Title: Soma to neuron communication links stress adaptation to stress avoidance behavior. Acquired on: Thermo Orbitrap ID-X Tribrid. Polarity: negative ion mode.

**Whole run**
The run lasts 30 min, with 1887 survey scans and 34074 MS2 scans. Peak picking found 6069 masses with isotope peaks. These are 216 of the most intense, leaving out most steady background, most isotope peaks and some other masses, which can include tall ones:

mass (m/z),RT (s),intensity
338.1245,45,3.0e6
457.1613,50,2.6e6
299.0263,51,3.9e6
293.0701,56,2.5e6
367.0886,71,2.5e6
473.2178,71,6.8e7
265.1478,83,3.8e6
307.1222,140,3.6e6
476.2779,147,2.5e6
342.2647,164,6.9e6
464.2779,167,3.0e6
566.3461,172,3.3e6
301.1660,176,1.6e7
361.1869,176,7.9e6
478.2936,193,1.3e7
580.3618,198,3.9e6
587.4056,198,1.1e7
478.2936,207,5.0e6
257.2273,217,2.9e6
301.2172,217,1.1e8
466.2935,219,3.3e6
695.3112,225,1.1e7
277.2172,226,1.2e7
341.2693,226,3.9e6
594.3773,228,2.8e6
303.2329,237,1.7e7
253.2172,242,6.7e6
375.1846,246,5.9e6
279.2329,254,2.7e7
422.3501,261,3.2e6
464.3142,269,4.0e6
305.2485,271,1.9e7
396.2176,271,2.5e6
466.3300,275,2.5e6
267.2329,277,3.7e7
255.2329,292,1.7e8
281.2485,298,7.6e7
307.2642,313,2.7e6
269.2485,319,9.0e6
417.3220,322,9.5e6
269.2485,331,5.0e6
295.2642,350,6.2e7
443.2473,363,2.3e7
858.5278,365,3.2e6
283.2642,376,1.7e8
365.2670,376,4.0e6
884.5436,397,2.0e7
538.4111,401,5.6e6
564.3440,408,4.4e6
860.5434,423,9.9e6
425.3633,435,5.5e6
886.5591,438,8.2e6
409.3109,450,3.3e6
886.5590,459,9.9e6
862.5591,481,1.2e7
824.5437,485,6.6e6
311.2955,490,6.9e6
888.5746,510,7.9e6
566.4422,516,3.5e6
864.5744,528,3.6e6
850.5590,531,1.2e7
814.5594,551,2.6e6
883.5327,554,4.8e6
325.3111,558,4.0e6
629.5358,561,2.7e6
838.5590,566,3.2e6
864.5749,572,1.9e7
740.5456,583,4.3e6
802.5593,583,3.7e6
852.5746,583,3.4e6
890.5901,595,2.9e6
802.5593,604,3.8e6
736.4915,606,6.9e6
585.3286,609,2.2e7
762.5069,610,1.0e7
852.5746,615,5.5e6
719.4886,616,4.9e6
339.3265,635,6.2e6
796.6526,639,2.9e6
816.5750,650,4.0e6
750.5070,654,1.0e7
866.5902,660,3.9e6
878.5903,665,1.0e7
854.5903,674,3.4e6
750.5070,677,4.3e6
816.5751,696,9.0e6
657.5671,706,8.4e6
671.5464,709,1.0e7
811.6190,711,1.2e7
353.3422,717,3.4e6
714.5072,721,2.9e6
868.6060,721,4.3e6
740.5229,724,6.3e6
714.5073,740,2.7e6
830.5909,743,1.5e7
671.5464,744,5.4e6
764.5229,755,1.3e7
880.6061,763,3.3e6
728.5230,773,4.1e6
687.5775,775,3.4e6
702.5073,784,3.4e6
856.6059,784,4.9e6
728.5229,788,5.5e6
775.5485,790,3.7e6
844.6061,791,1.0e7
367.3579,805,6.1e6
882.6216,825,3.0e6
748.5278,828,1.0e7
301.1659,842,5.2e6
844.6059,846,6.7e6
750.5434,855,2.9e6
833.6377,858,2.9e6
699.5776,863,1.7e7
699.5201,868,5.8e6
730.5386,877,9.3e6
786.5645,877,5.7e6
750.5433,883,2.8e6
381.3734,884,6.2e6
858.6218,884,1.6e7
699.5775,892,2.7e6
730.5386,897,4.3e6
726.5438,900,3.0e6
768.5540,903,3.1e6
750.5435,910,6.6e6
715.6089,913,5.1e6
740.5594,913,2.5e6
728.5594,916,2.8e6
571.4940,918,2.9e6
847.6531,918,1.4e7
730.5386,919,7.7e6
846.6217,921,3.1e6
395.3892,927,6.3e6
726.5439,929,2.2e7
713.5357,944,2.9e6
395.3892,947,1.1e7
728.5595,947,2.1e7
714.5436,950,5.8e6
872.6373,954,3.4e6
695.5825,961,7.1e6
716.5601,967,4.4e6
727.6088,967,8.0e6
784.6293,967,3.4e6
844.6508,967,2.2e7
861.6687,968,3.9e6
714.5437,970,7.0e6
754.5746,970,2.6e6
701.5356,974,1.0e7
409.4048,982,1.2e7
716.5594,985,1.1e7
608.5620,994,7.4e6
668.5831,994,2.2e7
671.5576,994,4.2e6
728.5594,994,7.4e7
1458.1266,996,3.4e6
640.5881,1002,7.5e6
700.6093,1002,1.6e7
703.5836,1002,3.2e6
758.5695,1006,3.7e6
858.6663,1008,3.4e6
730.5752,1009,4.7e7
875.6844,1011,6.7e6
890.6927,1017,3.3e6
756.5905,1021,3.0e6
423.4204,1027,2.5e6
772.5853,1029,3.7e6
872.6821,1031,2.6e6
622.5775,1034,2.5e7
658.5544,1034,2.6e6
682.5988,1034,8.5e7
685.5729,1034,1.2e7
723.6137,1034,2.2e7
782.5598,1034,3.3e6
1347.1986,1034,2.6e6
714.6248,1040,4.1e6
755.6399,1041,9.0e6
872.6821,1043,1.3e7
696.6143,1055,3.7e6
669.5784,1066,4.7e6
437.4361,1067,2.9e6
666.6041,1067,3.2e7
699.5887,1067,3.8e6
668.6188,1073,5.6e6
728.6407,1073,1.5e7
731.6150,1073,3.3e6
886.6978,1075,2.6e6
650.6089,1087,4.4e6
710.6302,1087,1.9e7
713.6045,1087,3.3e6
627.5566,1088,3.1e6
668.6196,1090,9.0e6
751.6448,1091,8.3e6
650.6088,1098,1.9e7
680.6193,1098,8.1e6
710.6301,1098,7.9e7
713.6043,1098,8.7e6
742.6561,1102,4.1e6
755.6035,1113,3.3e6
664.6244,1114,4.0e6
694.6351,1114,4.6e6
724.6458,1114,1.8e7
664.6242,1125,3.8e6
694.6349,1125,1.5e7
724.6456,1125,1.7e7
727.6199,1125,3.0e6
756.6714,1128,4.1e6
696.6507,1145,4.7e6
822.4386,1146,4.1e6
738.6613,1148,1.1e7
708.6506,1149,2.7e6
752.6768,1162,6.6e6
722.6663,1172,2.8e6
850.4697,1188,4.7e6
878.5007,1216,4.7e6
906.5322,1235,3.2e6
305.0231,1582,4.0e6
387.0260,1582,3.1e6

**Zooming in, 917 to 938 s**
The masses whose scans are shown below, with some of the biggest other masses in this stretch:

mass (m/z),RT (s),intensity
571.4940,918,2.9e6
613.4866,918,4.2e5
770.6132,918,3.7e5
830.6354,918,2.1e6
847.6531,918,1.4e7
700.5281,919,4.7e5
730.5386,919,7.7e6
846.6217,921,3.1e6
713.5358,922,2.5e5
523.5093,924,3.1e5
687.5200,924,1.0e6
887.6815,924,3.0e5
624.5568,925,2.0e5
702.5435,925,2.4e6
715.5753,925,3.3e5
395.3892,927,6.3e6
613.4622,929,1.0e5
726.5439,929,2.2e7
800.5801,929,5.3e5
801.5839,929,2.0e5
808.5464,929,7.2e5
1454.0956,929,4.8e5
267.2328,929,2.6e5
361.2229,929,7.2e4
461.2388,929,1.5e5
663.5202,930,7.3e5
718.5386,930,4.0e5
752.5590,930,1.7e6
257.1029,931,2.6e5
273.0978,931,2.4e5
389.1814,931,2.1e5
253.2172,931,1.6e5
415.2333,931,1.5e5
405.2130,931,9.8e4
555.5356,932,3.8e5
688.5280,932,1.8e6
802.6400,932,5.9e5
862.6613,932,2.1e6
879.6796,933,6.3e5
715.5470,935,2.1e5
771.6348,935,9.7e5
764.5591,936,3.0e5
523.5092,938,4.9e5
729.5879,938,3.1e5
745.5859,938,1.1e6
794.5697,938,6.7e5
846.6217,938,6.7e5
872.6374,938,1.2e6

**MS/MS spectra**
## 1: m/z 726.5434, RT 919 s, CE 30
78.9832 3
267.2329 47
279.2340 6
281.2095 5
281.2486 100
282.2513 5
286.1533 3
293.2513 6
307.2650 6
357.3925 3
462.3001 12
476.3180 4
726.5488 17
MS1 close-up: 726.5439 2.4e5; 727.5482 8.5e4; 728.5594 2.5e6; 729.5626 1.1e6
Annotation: C41H77NO7P-; most likely C41H78NO7P as [M-H]-. No structure assigned. (p = 0.95).
Fragment ions:
  m/z 726.5488 precursor
  m/z 462.3001 C23H45NO6P-
  m/z 307.2650 C20H35O2-
  m/z 281.2486 C18H33O2-
  m/z 267.2329 C17H31O2-

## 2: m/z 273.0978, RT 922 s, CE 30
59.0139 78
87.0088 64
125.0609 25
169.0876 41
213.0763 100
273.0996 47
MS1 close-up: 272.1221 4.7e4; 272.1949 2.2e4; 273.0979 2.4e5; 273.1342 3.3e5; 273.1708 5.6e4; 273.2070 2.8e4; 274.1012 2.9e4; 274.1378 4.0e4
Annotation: Ion formula C12H17O7-; adduct and structure open. (p = 0.99).
Fragment ions:
  m/z 273.0996 precursor
  m/z 213.0763 C10H13O5- (loss of C2H4O2)
  m/z 169.0876 C9H13O3- (loss of C3H4O4)
  m/z 125.0609 C7H9O2- (loss of C5H8O5)
  m/z 87.0088 C3H3O3- (loss of C9H14O4)
  m/z 59.0139 C2H3O2-

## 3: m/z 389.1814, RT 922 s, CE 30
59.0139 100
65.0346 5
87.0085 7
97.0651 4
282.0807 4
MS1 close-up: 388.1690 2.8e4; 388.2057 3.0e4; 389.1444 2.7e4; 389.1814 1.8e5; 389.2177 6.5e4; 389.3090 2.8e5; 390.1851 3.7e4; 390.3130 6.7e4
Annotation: Ion formula C18H29O9-; adduct and structure open. (p = 0.97).
Fragment ions:
  m/z 87.0085 C3H3O3-
  m/z 59.0139 C2H3O2-

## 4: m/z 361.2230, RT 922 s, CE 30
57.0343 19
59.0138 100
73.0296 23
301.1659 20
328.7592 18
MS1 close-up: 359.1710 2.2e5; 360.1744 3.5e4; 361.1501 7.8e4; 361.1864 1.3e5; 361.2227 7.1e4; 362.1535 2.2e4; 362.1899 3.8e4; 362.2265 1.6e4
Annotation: Ion formula C18H33O7-; adduct and structure open. (p = 0.99).
Fragment ions:
  m/z 301.1659 C15H25O6- (loss of C3H8O)
  m/z 73.0296 C3H5O2-
  m/z 59.0138 C2H3O2-
  m/z 57.0343 C3H5O-

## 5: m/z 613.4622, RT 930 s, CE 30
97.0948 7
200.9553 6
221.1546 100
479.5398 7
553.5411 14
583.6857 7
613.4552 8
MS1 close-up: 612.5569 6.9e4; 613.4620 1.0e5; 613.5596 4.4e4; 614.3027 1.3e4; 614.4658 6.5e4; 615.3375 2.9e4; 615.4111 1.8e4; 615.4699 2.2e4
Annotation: Candidate ion formulas, none certain: C42H61O3- 0.31.

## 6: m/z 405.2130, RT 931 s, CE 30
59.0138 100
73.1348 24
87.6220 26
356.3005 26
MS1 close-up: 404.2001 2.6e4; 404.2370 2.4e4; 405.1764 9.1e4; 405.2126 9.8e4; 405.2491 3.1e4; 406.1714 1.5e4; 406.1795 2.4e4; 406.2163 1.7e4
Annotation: Ion formula C19H33O9-; adduct and structure open. This scan alone may not settle the call. (p = 0.93) The spectrum may be mixed.
Fragment ions:
  m/z 59.0138 C2H3O2-

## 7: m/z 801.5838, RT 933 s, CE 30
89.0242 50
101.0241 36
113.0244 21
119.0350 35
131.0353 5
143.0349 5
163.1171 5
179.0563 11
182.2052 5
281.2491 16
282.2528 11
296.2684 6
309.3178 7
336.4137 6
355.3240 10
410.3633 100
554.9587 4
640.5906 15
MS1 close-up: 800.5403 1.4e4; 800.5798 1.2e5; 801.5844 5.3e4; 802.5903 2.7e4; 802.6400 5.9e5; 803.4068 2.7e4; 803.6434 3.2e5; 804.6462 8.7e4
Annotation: Best ion formula, uncertain: C44H83NO9P-. (p = 0.87) Likely class: Glycerophospholipids. What was isolated is the M+1 isotope of that ion.

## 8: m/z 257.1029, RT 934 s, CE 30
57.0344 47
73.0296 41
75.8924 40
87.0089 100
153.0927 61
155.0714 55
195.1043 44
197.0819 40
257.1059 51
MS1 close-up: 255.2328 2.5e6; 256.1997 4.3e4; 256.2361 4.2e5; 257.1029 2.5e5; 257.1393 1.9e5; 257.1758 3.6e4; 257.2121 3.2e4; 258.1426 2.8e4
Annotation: Ion formula C12H17O6-; adduct and structure open. (p = 0.99).
Fragment ions:
  m/z 257.1059 precursor
  m/z 197.0819 C10H13O4- (loss of C2H4O2)
  m/z 155.0714 C8H11O3- (loss of C4H6O3)
  m/z 153.0927 C9H13O2- (loss of C3H4O4)
  m/z 87.0089 C3H3O3- (loss of C9H14O3)
  m/z 73.0296 C3H5O2- (loss of C9H12O4)
  m/z 57.0344 C3H5O-

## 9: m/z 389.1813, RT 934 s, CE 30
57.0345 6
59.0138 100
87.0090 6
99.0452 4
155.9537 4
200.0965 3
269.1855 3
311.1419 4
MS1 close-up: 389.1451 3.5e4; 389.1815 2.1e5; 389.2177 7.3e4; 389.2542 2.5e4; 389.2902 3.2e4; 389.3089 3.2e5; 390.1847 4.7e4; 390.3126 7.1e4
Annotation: Ion formula C18H29O9-; adduct and structure open. (p = 0.98).
Fragment ions:
  m/z 87.0090 C3H3O3-
  m/z 59.0138 C2H3O2-
  m/z 57.0345 C3H5O-

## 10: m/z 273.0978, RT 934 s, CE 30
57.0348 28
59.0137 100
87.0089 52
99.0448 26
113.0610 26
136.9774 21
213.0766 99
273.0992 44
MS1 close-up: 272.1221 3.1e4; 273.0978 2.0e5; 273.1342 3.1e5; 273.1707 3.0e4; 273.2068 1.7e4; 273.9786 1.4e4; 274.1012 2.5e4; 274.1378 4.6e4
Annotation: Ion formula C12H17O7-; adduct and structure open. (p = 0.99).
Fragment ions:
  m/z 273.0992 precursor
  m/z 213.0766 C10H13O5- (loss of C2H4O2)
  m/z 113.0610 C6H9O2- (loss of C6H8O5)
  m/z 99.0448 C5H7O2- (loss of C7H10O5)
  m/z 87.0089 C3H3O3- (loss of C9H14O4)
  m/z 59.0137 C2H3O2-
  m/z 57.0348 C3H5O-

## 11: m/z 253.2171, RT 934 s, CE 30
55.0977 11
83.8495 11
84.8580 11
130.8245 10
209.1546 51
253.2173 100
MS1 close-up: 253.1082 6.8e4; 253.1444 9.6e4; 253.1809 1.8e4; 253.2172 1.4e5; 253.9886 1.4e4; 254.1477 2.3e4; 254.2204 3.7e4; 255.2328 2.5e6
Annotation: C16H29O2-; most likely C16H30O2 as [M-H]-. No structure assigned. This scan alone may not settle the call. (p = 0.74) The spectrum may be mixed.
Fragment ions:
  m/z 253.2173 precursor
  m/z 209.1546 C13H21O2- (loss of C3H8)

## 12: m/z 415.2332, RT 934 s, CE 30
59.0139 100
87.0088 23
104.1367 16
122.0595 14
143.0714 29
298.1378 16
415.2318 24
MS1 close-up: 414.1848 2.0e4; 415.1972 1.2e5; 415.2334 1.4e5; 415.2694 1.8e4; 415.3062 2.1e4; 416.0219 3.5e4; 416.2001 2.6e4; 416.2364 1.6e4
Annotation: Ion formula C21H35O8-; adduct and structure open. (p = 0.98).
Fragment ions:
  m/z 415.2318 precursor
  m/z 143.0714 C7H11O3-
  m/z 87.0088 C3H3O3-
  m/z 59.0139 C2H3O2-

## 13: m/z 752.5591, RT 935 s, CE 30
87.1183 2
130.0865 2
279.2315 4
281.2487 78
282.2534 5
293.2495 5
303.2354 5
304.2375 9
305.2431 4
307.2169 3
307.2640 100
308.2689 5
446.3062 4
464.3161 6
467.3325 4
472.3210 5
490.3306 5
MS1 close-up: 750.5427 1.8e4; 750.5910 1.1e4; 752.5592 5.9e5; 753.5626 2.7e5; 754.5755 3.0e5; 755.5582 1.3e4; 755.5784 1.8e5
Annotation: C43H79NO7P-; most likely C43H80NO7P as [M-H]-. No structure assigned. (p = 0.99).
Fragment ions:
  m/z 490.3306 C25H49NO6P-
  m/z 472.3210 C25H47NO5P-
  m/z 307.2640 C20H35O2-
  m/z 293.2495 C19H33O2-
  m/z 281.2487 C18H33O2-

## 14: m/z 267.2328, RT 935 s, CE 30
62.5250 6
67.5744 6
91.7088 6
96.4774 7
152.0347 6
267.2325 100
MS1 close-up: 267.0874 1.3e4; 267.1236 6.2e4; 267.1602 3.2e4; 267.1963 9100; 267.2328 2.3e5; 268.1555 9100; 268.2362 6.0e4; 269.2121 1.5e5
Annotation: Best ion formula, uncertain: C17H31O2-. This scan alone may not settle the call.

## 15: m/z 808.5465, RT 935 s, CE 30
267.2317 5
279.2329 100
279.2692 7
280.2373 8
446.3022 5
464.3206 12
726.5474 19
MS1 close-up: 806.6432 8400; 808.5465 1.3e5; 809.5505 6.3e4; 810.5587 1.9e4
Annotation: This mass peaks at the same time as that of scan 1, and the two masses fit one molecule, C41H78NO7P, as [M-H]- there and [M-H+CH3COONa]- here. Going by this scan only: A weak lead: PC O-34:3, C42H80NO7P, [M-H+HCOONa]-. Another ion of the same compound would help confirm this. (p = 0.64).
Fragment ions:
  m/z 446.3022 C21H46NNaO5P-
  m/z 279.2692 C19H35O-
  m/z 279.2329 C18H31O2-

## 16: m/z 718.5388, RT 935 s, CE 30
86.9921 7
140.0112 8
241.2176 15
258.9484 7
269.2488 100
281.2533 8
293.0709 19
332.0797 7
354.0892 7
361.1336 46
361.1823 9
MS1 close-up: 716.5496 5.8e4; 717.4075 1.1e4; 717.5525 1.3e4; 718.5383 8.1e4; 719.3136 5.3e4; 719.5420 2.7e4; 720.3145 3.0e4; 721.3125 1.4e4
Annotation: PE 17:0_17:0, C39H78NO8P, [M-H]-; phosphatidylethanolamine by its class-specific fragments.
Fragment ions:
  m/z 269.2488 C17H33O2-
  m/z 241.2176 C15H29O2-
  m/z 140.0112 C2H7NO4P-

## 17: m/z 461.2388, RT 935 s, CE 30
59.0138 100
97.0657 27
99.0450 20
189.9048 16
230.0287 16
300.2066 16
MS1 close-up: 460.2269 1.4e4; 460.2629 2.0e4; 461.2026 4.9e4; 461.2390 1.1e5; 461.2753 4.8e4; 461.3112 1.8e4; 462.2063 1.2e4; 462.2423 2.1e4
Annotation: Ion formula C22H37O10-; adduct and structure open. (p = 0.96).
Fragment ions:
  m/z 99.0450 C5H7O2-
  m/z 97.0657 C6H9O-
  m/z 59.0138 C2H3O2-

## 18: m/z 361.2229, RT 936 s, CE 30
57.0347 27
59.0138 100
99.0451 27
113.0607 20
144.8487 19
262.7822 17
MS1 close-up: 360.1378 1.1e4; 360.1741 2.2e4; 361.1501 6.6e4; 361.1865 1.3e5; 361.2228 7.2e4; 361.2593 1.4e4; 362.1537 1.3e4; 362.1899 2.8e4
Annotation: Ion formula C18H33O7-; adduct and structure open. (p = 0.99).
Fragment ions:
  m/z 113.0607 C6H9O2-
  m/z 99.0451 C5H7O2-
  m/z 59.0138 C2H3O2-
  m/z 57.0347 C3H5O-

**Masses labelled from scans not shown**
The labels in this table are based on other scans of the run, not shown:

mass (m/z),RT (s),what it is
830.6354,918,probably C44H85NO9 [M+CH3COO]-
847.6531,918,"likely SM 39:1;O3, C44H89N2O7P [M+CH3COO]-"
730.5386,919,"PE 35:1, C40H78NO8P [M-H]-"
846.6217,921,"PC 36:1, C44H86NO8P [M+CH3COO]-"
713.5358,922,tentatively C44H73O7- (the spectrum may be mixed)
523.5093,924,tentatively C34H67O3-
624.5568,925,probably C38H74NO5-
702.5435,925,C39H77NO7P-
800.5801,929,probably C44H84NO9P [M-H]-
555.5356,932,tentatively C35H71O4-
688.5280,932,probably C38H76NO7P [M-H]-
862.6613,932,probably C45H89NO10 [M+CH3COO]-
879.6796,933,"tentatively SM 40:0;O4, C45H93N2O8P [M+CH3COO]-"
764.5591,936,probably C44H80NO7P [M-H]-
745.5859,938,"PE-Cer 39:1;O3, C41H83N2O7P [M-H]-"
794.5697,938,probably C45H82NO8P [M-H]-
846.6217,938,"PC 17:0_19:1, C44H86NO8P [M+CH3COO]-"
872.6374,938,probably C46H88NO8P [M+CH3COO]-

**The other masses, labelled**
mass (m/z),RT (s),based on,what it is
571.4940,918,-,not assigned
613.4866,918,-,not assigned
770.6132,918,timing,probably [M-H]- of the molecule that gives 830.6354 (C44H85NO9)
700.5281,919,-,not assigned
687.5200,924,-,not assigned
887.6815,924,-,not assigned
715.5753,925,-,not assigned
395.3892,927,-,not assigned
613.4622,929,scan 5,not assigned
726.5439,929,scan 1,probably C41H78NO7P [M-H]-
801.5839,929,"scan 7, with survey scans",probably an isotope peak of 800.5801
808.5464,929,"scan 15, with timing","tentatively PC O-34:3, C42H80NO7P [M-H+HCOONa]-, though it may just be [M-H+CH3COONa]- of the molecule that gives 726.5439 (C41H78NO7P)"
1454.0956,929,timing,probably [2M-H]- of the molecule that gives 726.5439 (C41H78NO7P)
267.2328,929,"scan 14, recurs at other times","tentatively C17H31O2- (perhaps background, or a peak's tail)"
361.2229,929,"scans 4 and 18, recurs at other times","C18H33O7- (perhaps background, or a peak's tail)"
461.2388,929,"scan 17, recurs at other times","C22H37O10- (perhaps background, or a peak's tail)"
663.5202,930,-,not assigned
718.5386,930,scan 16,"PE 17:0_17:0, C39H78NO8P [M-H]-"
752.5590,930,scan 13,probably C43H80NO7P [M-H]-
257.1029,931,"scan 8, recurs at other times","C12H17O6- (perhaps background, or a peak's tail)"
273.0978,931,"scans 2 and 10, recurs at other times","C12H17O7- (perhaps background, or a peak's tail)"
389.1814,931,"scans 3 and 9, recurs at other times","C18H29O9- (perhaps background, or a peak's tail)"
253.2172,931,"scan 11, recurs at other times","probably C16H30O2 [M-H]- (the spectrum may be mixed) (perhaps background, or a peak's tail)"
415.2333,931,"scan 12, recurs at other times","C21H35O8- (perhaps background, or a peak's tail)"
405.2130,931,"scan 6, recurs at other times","probably C19H33O9- (the spectrum may be mixed) (perhaps background, or a peak's tail)"
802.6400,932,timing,probably [M-H]- of the molecule that gives 862.6613 (C45H89NO10)
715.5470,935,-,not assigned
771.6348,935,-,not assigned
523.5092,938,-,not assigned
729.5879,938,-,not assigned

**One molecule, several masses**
- At 918 s, 2 masses probably come from one molecule, C44H85NO9: 830.6354 [M+CH3COO]- and 770.6132 [M-H]-.
- At 929 s, 2 masses probably come from one molecule, C41H78NO7P: 726.5439 [M-H]- and 1454.0956 [2M-H]-.
- At 932 s, 2 masses probably come from one molecule, C45H89NO10: 862.6613 [M+CH3COO]- and 802.6400 [M-H]-.